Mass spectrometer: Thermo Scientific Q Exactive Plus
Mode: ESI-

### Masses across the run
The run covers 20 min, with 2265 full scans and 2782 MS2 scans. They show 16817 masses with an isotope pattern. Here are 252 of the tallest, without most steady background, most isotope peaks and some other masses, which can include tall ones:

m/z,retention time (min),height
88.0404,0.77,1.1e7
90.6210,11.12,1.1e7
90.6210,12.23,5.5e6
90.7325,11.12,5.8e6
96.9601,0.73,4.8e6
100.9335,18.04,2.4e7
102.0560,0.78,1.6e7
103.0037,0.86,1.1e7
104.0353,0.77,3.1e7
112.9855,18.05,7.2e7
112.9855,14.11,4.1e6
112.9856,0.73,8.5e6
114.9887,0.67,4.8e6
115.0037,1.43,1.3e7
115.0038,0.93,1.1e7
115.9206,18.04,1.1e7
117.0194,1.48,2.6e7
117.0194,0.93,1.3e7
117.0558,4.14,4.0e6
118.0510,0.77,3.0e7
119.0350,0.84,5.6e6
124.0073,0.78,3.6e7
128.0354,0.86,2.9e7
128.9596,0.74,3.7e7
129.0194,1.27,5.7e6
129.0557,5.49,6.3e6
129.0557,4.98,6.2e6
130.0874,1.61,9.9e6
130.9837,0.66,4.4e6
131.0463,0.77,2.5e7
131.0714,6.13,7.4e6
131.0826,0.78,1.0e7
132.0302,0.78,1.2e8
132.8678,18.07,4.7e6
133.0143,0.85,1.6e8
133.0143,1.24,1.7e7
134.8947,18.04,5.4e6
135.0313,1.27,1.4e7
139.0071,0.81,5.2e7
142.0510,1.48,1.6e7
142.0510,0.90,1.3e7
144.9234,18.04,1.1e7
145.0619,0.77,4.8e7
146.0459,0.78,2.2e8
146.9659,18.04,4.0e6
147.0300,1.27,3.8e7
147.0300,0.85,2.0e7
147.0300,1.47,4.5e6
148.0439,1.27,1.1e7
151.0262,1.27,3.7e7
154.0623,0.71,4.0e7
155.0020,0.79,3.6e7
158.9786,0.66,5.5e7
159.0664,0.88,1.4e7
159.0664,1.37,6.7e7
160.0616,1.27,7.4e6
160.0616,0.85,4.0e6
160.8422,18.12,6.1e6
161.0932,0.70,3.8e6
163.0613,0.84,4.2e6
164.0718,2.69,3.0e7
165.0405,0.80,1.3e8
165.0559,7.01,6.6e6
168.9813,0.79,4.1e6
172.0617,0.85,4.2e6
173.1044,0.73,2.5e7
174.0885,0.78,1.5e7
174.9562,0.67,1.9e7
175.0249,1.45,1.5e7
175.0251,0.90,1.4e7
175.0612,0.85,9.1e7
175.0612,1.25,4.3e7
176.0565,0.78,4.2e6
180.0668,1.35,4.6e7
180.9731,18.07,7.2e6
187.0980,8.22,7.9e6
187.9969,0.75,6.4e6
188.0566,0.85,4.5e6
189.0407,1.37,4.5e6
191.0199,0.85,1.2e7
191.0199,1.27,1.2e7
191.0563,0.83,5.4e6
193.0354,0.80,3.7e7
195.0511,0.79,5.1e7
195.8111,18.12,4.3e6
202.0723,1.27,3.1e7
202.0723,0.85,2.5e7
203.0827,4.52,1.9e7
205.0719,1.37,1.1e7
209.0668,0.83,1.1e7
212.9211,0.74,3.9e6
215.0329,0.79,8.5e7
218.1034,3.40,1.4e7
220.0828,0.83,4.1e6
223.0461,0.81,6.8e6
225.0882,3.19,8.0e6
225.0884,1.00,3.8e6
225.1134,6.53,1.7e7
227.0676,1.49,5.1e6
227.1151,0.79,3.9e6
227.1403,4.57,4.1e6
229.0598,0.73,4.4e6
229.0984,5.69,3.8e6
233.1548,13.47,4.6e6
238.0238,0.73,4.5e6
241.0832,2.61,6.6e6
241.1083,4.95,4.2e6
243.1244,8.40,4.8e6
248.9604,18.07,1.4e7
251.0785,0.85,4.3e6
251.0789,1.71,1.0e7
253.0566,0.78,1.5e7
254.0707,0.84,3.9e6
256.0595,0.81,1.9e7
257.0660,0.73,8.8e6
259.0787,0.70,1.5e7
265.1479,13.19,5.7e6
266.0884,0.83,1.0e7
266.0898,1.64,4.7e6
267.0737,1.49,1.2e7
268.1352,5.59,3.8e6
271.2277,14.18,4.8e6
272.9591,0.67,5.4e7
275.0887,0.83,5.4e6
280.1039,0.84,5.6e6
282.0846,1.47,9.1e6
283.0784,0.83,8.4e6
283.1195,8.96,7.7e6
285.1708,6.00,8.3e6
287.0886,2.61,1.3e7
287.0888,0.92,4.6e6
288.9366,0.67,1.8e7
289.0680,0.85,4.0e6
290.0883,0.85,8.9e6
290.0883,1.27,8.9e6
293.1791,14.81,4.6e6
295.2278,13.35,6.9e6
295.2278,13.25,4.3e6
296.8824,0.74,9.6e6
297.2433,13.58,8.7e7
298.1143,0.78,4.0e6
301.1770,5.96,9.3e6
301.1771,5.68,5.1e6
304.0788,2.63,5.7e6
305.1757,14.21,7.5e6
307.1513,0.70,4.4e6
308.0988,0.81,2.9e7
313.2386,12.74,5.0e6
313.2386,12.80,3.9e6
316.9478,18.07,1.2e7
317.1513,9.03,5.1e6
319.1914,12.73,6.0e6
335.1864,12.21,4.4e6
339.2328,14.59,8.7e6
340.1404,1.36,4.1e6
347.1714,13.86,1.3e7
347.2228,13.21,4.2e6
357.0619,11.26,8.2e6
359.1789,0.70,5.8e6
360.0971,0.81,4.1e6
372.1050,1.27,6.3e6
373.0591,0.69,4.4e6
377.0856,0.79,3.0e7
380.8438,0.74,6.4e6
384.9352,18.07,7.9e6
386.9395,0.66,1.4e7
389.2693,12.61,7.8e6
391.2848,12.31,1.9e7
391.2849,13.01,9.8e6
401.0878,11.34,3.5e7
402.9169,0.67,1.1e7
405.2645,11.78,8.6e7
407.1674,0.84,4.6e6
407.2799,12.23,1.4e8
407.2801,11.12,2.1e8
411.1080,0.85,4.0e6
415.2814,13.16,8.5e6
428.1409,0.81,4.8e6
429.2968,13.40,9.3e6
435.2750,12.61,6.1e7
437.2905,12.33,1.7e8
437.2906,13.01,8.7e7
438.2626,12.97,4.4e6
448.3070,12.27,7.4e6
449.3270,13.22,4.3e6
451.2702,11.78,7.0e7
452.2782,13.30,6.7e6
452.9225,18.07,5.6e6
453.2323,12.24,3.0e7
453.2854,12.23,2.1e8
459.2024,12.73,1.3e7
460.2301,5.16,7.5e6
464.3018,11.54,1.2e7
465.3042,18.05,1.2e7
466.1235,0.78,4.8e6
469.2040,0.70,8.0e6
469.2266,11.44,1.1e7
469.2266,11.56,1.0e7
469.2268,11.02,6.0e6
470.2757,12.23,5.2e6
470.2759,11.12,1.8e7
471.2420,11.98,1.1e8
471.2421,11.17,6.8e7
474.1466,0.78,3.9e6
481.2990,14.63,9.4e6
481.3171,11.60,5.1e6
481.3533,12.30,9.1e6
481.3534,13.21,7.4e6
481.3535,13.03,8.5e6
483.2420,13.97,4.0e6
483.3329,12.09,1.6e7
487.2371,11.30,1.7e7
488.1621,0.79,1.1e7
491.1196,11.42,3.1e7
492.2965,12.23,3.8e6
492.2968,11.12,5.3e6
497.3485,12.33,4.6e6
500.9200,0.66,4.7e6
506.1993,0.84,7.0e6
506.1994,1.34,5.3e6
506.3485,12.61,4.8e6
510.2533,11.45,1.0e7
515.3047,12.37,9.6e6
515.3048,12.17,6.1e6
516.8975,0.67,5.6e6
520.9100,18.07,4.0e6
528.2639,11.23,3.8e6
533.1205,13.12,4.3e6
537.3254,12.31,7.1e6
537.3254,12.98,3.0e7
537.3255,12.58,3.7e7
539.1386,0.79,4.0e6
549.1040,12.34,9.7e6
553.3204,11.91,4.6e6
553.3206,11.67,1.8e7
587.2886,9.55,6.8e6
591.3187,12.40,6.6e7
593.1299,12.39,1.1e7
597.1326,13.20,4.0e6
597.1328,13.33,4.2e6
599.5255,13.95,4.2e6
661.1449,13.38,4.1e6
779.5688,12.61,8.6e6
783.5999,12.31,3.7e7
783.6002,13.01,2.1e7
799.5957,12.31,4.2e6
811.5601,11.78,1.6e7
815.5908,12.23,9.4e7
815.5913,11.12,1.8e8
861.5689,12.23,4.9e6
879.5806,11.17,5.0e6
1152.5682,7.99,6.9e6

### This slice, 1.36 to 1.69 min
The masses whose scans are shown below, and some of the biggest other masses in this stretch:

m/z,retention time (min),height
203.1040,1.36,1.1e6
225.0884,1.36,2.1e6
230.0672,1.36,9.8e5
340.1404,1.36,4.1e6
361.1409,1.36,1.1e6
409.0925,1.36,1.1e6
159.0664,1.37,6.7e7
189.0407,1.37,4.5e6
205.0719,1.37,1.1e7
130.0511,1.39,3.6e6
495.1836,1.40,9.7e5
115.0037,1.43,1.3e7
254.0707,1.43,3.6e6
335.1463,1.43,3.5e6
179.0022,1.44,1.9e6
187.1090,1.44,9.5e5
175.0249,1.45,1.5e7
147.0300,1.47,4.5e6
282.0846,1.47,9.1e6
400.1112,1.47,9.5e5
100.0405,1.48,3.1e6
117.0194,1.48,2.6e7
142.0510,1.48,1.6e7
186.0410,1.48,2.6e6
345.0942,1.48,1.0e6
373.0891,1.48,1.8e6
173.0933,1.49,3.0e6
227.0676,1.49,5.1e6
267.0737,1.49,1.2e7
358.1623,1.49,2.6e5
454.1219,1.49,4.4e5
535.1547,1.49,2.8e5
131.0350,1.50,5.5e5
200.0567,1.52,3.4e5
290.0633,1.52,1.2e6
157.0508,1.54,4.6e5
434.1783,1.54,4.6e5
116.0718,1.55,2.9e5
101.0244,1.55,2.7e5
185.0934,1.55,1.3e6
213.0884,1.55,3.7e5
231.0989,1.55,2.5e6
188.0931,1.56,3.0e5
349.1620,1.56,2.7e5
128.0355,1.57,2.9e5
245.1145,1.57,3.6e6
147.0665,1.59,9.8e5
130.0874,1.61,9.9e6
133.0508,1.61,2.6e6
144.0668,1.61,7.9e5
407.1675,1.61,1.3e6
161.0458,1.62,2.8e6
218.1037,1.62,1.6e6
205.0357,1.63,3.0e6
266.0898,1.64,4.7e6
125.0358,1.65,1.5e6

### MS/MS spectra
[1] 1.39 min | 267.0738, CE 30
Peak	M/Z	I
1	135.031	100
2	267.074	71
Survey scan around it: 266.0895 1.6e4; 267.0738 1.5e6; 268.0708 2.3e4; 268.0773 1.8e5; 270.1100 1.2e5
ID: [M-H]- of C10H12N4O5; a weak lead is Inosine, O=c1nc[nH]c2c1ncn2C1OC(CO)C(O)C1O or something close to it. Estimated probability 0.52.
Peak assignments: 267.074: precursor; 135.031: C5H3N4O-
Chance of each structure for C10H12N4O5 [M-H]-: Inosine, O=c1nc[nH]c2c1ncn2C1OC(CO)C(O)C1O: 41%; Allopurinol riboside, OCC1OC(n2ncc3c(O)ncnc32)C(O)C1O: 13%; O=c1c2[nH]cnc2ncn1C1OC(CO)C(O)C1O: 4%; not listed: 42%

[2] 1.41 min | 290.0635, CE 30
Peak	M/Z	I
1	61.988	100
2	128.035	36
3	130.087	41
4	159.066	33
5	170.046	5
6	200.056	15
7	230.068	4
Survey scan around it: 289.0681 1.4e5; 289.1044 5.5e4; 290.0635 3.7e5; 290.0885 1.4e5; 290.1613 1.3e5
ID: Precursor ion composition C9H12N3O8-; no structure assigned.
Peak assignments: 200.056: C8H10NO5- loss of CH2N2O3; 170.046: C7H8NO4-; 159.066: C7H11O4-; 130.087: C6H12NO2-; 128.035: C5H6NO3-

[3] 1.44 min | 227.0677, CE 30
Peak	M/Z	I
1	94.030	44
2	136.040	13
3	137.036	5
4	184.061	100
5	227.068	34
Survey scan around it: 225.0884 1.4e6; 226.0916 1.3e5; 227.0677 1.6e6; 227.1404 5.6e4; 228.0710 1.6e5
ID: Neutral formula C9H12N2O5 ([M-H]-); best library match deoxyuridine, SMILES O=c1nc(O)ccn1C1CC(O)C(CO)O1. No standard was run, so an isomer is possible.
Peak assignments: 227.068: precursor; 184.061: C8H10NO4- loss of HNCO; 137.036: C6H5N2O2- loss of C3H6O3; 136.040: C7H6NO2- loss of C2H5NO3; 94.030: C5H4NO-

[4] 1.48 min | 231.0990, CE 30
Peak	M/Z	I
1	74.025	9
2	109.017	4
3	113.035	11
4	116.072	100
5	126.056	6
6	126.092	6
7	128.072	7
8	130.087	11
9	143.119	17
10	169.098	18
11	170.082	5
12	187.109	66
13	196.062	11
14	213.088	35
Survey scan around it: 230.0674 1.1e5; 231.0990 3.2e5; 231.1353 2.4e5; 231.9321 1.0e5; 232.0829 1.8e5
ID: The ion is C9H15N2O5-. Estimated probability 1.00.
Peak assignments: 213.088: C9H13N2O4- loss of H2O; 196.062: C9H10NO4- loss of H2O + NH3; 187.109: C8H15N2O3- loss of CO2; 170.082: C8H12NO3- loss of CH3NO2; 169.098: C8H13N2O2- loss of CH2O3; 143.119: C7H15N2O- loss of C2O4; 130.087: C6H12NO2-; 128.072: C6H10NO2-; 126.092: C7H12NO-; 126.056: C6H8NO2-; 116.072: C5H10NO2-; 113.035: C4H5N2O2-; 74.025: C2H4NO2-

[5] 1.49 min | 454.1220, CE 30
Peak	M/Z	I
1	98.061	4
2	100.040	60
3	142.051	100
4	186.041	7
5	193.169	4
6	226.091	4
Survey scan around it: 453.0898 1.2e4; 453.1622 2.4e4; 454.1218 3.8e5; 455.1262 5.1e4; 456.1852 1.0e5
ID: No formula scored well. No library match.

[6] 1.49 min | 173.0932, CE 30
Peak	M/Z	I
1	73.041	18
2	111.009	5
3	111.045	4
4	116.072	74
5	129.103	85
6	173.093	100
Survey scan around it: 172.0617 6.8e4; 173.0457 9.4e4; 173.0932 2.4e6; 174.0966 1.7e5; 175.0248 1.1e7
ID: Level 2: Gly-Val | C7H14N2O3 | [M-H]- | CC(C)C(NC(=O)CN)C(=O)O.
Peak assignments: 173.093: precursor; 129.103: C6H13N2O- loss of CO2; 116.072: C5H10NO2- (piece *NC(C(=O)O)C(C)C); 73.041: C2H5N2O-

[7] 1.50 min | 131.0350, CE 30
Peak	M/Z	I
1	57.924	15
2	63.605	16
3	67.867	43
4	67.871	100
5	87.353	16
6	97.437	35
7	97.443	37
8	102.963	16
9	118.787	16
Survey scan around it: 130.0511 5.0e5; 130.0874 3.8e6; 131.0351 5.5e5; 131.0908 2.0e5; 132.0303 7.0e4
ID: The ion is C5H7O4-. This scan alone may not settle the call. Some main peaks are unassigned, so the spectrum may be mixed.

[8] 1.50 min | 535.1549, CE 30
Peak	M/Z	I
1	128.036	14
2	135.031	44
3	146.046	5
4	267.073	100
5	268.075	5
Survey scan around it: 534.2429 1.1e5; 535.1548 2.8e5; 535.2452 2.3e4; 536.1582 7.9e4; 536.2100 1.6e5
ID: Comes out with scan 1, and the two masses fit one molecule, C10H12N4O5, as [M-H]- there and [2M-H]- here. So this ion is probably C20H23N8O10-.
Peak assignments: 267.073: C10H11N4O5-; 146.046: C5H8NO4-; 135.031: C5H3N4O-; 128.036: C5H6NO3-

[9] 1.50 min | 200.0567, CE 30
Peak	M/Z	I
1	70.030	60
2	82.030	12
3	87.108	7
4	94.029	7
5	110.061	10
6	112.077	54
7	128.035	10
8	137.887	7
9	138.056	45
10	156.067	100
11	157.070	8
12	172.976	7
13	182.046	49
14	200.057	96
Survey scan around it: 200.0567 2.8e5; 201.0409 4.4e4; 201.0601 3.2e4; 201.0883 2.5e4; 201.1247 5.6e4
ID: Tentatively 2-(prop-2-enoylamino)pentanedioic acid, C=CC(=O)NC(CCC(=O)O)C(=O)O (C8H11NO5, [M-H]-). Estimated probability 0.53.
Peak assignments: 200.057: precursor; 182.046: C8H8NO4- loss of H2O; 156.067: C7H10NO3- loss of CO2; 138.056: C7H8NO2- loss of CH2O3; 128.035: C5H6NO3- loss of C3H4O2; 112.077: C6H10NO- loss of C2O4; 110.061: C6H8NO- loss of C2H2O4; 94.029: C5H4NO-; 82.030: C4H4NO-; 70.030: C3H4NO-
Chance of each structure for C8H11NO5 [M-H]-: 2-(prop-2-enoylamino)pentanedioic acid, C=CC(=O)NC(CCC(=O)O)C(=O)O: 53%; O=CC=CNC(CCC(=O)O)C(=O)O (in silico): 3%; not listed: 44%

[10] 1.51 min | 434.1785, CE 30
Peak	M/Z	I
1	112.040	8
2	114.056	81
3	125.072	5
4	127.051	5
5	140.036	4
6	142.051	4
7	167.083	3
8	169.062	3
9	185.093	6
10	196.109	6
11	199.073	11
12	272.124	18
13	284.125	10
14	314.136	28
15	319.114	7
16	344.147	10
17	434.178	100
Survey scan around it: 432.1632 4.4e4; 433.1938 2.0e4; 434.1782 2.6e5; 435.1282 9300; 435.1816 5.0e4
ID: C17H28N3O10-; most likely C17H29N3O10 as [M-H]-. No structure assigned. Estimated probability 0.98.
Peak assignments: 434.178: precursor; 344.147: C14H22N3O7- loss of C3H6O3; 319.114: C12H19N2O8-; 314.136: C13H20N3O6-; 284.125: C12H18N3O5-; 272.124: C11H18N3O5-; 199.073: C8H11N2O4-; 196.109: C9H14N3O2-; 185.093: C8H13N2O3-; 169.062: C7H9N2O3-; 167.083: C8H11N2O2-; 142.051: C6H8NO3-; 140.036: C6H6NO3-; 127.051: C5H7N2O2-; 125.072: C6H9N2O-; 114.056: C5H8NO2-; 112.040: C5H6NO2-

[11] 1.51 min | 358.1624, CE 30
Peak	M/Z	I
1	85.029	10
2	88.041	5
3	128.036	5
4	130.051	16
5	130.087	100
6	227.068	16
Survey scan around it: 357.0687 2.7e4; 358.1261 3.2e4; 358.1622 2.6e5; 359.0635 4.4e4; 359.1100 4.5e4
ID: C15H24N3O7-; most likely C15H25N3O7 as [M-H]-. No structure assigned. Estimated probability 0.86.
Peak assignments: 227.068: C9H11N2O5-; 130.087: C6H12NO2-; 130.051: C5H8NO3-; 128.036: C5H6NO3-; 88.041: C3H6NO2-; 85.029: C4H5O2-

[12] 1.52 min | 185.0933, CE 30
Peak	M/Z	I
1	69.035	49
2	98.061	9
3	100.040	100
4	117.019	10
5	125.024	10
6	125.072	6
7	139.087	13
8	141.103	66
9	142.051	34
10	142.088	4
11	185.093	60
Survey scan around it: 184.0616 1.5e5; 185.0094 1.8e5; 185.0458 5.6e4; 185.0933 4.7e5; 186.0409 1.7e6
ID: The ion is C8H13N2O3-. Estimated probability 0.99.
Peak assignments: 185.093: precursor; 142.088: C7H12NO2- loss of HNCO; 142.051: C6H8NO3- loss of C2H5N; 141.103: C7H13N2O- loss of CO2; 139.087: C7H11N2O- loss of CH2O2; 125.072: C6H9N2O- loss of C2H4O2; 125.024: C6H5O3- loss of C2H8N2; 100.040: C4H6NO2- loss of C4H7NO; 98.061: C5H8NO- loss of C3H5NO2; 69.035: C4H5O-

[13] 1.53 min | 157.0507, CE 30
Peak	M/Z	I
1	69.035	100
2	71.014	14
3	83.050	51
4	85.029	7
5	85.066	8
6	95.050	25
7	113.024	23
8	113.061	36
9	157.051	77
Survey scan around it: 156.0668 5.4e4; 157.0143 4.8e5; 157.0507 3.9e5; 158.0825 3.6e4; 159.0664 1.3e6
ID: The ion is C7H9O4-. Estimated probability 1.00.
Peak assignments: 157.051: precursor; 113.061: C6H9O2- loss of CO2; 113.024: C5H5O3- loss of C2H4O; 95.050: C6H7O- loss of CH2O3; 85.066: C5H9O- loss of C2O3; 85.029: C4H5O2- loss of C3H4O2; 83.050: C5H7O- loss of C2H2O3; 71.014: C3H3O2- loss of C4H6O2; 69.035: C4H5O- loss of C3H4O3

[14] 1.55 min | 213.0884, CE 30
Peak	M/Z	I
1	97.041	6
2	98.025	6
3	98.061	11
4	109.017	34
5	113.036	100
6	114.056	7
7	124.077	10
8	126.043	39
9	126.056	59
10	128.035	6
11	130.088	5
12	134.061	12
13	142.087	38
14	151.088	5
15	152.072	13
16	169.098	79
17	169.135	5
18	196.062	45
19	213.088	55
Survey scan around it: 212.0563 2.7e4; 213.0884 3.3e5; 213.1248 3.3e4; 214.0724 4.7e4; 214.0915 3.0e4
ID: C9H13N2O4-; most likely C9H14N2O4 as [M-H]-. No structure assigned. Estimated probability 0.86.
Peak assignments: 213.088: precursor; 196.062: C9H10NO4- loss of NH3; 169.098: C8H13N2O2- loss of CO2; 152.072: C8H10NO2- loss of CH3NO2; 151.088: C8H11N2O- loss of CH2O3; 142.087: C7H12NO2- loss of C2HNO2; 134.061: C8H8NO- loss of CH5NO3; 130.088: C6H12NO2- loss of C3HNO2; 128.035: C5H6NO3- loss of C4H7NO; 126.056: C6H8NO2- loss of C3H5NO2; 126.043: C5H6N2O2-•; 124.077: C7H10NO- loss of C2H3NO3; 114.056: C5H8NO2- loss of C4H5NO2; 113.036: C4H5N2O2-; 109.017: C5H3NO2-•; 98.061: C5H8NO-; 98.025: C4H4NO2-; 97.041: C4H5N2O-
Chance of each structure for C9H14N2O4 [M-H]-: CC(C)C(C(=O)O)N1C(=O)CC(N)C1=O (in silico): 11%; Cairomycin A, CC(C)C1NC(=O)C(CC(=O)O)NC1=O: 9%; CC(C)C(NC(=O)C=CC(N)=O)C(=O)O (in silico): 4%; not listed: 76%

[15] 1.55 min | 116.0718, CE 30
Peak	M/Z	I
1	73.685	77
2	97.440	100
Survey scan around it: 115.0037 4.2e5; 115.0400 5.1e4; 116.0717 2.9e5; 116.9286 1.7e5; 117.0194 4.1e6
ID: The ion is C5H10NO2-. This scan alone may not settle the call. Some main peaks are unassigned, so the spectrum may be mixed.

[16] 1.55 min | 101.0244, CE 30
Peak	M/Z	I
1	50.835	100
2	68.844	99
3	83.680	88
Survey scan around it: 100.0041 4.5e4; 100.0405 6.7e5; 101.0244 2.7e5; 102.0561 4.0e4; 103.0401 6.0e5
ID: Tentative composition C4H5O3-. Another ion of the same compound would help confirm this. Some main peaks are unassigned, so the spectrum may be mixed.

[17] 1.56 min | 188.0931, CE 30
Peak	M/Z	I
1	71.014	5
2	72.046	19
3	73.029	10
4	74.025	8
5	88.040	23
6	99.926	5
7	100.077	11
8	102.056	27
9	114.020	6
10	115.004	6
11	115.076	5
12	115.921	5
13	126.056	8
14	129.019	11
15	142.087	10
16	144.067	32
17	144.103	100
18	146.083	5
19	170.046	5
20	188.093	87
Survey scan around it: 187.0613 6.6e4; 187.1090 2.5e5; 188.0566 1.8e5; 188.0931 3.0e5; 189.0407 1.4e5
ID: The ion is C8H14NO4-. Estimated probability 0.99. Likely class: Carboxylic acids and derivatives.
Peak assignments: 188.093: precursor; 146.083: C6H12NO3- loss of C2H2O; 144.103: C7H14NO2- loss of CO2; 144.067: C6H10NO3- loss of C2H4O; 142.087: C7H12NO2- loss of CH2O2; 129.019: C5H5O4- loss of C3H9N; 126.056: C6H8NO2- loss of C2H6O2; 115.076: C6H11O2- loss of C2H3NO2; 115.004: C4H3O4- loss of C4H11N; 114.020: C4H4NO3- loss of C4H10O; 102.056: C4H8NO2- loss of C4H6O2; 100.077: C5H10NO- loss of C3H4O3; 88.040: C3H6NO2-; 74.025: C2H4NO2-; 73.029: C3H5O2-; 72.046: C3H6NO-; 71.014: C3H3O2-

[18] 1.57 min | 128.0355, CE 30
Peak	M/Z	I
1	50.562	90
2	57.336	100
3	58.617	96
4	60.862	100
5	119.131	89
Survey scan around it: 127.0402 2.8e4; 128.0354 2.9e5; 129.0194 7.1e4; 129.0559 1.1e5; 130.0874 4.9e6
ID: Tentative composition C5H6NO3-. Another ion of the same compound would help confirm this. Some main peaks are unassigned, so the spectrum may be mixed.

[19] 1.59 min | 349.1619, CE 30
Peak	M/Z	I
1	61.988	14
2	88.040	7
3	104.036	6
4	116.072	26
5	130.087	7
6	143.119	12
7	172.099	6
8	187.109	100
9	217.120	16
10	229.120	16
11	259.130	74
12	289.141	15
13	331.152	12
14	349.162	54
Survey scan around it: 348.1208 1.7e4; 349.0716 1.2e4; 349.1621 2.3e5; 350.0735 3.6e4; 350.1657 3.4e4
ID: The ion is C14H25N2O8-. Estimated probability 1.00.
Peak assignments: 349.162: precursor; 331.152: C14H23N2O7- loss of H2O; 289.141: C12H21N2O6- loss of C2H4O2; 259.130: C11H19N2O5- loss of C3H6O3; 217.120: C9H17N2O4-; 187.109: C8H15N2O3-; 172.099: C8H14NO3-; 143.119: C7H15N2O-; 130.087: C6H12NO2-; 116.072: C5H10NO2-; 104.036: C3H6NO3-; 88.040: C3H6NO2-

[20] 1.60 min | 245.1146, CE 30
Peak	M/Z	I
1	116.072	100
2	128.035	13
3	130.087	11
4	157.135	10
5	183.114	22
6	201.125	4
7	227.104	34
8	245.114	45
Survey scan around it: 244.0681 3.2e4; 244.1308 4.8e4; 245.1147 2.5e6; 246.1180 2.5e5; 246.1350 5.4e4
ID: C10H18N2O5, [M-H]-: Val-Glu or an isomer (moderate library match). CC(C)C(N)C(=O)NC(CCC(=O)O)C(=O)O.
Peak assignments: 245.114: precursor; 227.104: C10H15N2O4- loss of H2O; 201.125: C9H17N2O3- loss of CO2; 183.114: C9H15N2O2- loss of CH2O3; 157.135: C8H17N2O- loss of C2O4; 128.035: C5H6NO3-; 116.072: C5H10NO2-

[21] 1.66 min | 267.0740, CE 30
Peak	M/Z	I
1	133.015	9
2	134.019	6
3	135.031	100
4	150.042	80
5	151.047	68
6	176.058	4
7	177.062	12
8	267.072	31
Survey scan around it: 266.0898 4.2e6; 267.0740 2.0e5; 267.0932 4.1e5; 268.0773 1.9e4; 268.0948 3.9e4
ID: The ion is C10H11N4O5-. Estimated probability 0.98.
Peak assignments: 267.072: precursor; 135.031: C5H3N4O-

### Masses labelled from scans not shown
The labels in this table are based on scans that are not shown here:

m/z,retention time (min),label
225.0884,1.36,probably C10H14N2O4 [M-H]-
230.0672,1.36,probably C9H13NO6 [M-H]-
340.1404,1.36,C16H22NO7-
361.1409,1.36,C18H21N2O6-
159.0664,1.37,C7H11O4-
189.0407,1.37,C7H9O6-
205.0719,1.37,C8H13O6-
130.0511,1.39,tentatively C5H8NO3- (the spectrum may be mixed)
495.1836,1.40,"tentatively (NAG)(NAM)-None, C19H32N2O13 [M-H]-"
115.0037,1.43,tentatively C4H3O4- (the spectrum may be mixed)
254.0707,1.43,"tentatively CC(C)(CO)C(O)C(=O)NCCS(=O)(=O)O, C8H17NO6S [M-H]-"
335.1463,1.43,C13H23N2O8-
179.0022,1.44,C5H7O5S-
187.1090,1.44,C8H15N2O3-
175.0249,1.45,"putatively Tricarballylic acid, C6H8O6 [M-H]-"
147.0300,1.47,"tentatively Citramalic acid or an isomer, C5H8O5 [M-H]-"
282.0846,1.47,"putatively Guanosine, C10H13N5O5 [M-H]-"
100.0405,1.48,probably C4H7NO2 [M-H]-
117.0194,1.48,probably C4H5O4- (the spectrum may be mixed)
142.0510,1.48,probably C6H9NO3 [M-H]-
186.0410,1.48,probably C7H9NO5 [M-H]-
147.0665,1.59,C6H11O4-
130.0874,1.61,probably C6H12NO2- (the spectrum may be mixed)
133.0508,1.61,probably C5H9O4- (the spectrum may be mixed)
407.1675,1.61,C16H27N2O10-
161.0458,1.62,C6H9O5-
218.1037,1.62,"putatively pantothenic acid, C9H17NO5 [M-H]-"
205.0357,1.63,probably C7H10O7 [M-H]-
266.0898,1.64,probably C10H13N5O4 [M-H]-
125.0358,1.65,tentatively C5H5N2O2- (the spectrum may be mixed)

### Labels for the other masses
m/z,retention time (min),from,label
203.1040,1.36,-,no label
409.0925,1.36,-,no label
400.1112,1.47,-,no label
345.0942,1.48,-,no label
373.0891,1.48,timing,probably [2M-H]- of the molecule that gives 186.0410 (C7H9NO5)
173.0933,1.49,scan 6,"putatively Gly-Val, C7H14N2O3 [M-H]-"
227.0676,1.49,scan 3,"putatively deoxyuridine, C9H12N2O5 [M-H]-"
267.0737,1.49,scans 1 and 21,"tentatively Inosine or an isomer, C10H12N4O5 [M-H]-"
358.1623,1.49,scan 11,probably C15H25N3O7 [M-H]-
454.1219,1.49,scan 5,no label
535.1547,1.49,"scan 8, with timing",probably [2M-H]- of the molecule that gives 267.0737 (tentatively Inosine or an isomer)
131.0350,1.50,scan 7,probably C5H7O4- (the spectrum may be mixed)
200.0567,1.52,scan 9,"tentatively 2-(prop-2-enoylamino)pentanedioic acid, C8H11NO5 [M-H]-"
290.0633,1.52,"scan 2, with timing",probably [M+NO3]- of the molecule that gives 227.0676 (putatively deoxyuridine)
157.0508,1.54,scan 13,C7H9O4-
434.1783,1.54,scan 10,probably C17H29N3O10 [M-H]-
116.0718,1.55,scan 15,probably C5H10NO2- (the spectrum may be mixed)
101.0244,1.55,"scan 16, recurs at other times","tentatively C4H5O3- (the spectrum may be mixed) (perhaps background, or a peak's tail)"
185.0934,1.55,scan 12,C8H13N2O3-
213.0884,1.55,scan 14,probably C9H14N2O4 [M-H]-
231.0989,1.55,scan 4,C9H15N2O5-
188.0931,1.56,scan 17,C8H14NO4-
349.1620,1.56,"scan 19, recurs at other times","C14H25N2O8- (perhaps background, or a peak's tail)"
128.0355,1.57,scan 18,tentatively C5H6NO3- (the spectrum may be mixed)
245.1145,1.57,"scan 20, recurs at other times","tentatively Val-Glu or an isomer, C10H18N2O5 [M-H]- (perhaps background, or a peak's tail)"
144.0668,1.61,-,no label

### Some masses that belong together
- At 1.48 min, 2 masses probably come from one molecule, C7H9NO5: 186.0410 [M-H]- and 373.0891 [2M-H]-.
- At 1.49 min, 2 masses probably come from one molecule, putatively deoxyuridine (C9H12N2O5): 227.0676 [M-H]- and 290.0633 [M+NO3]-.
- At 1.49 min, 2 masses probably come from one molecule, tentatively Inosine or an isomer (C10H12N4O5): 267.0737 [M-H]- and 535.1547 [2M-H]-.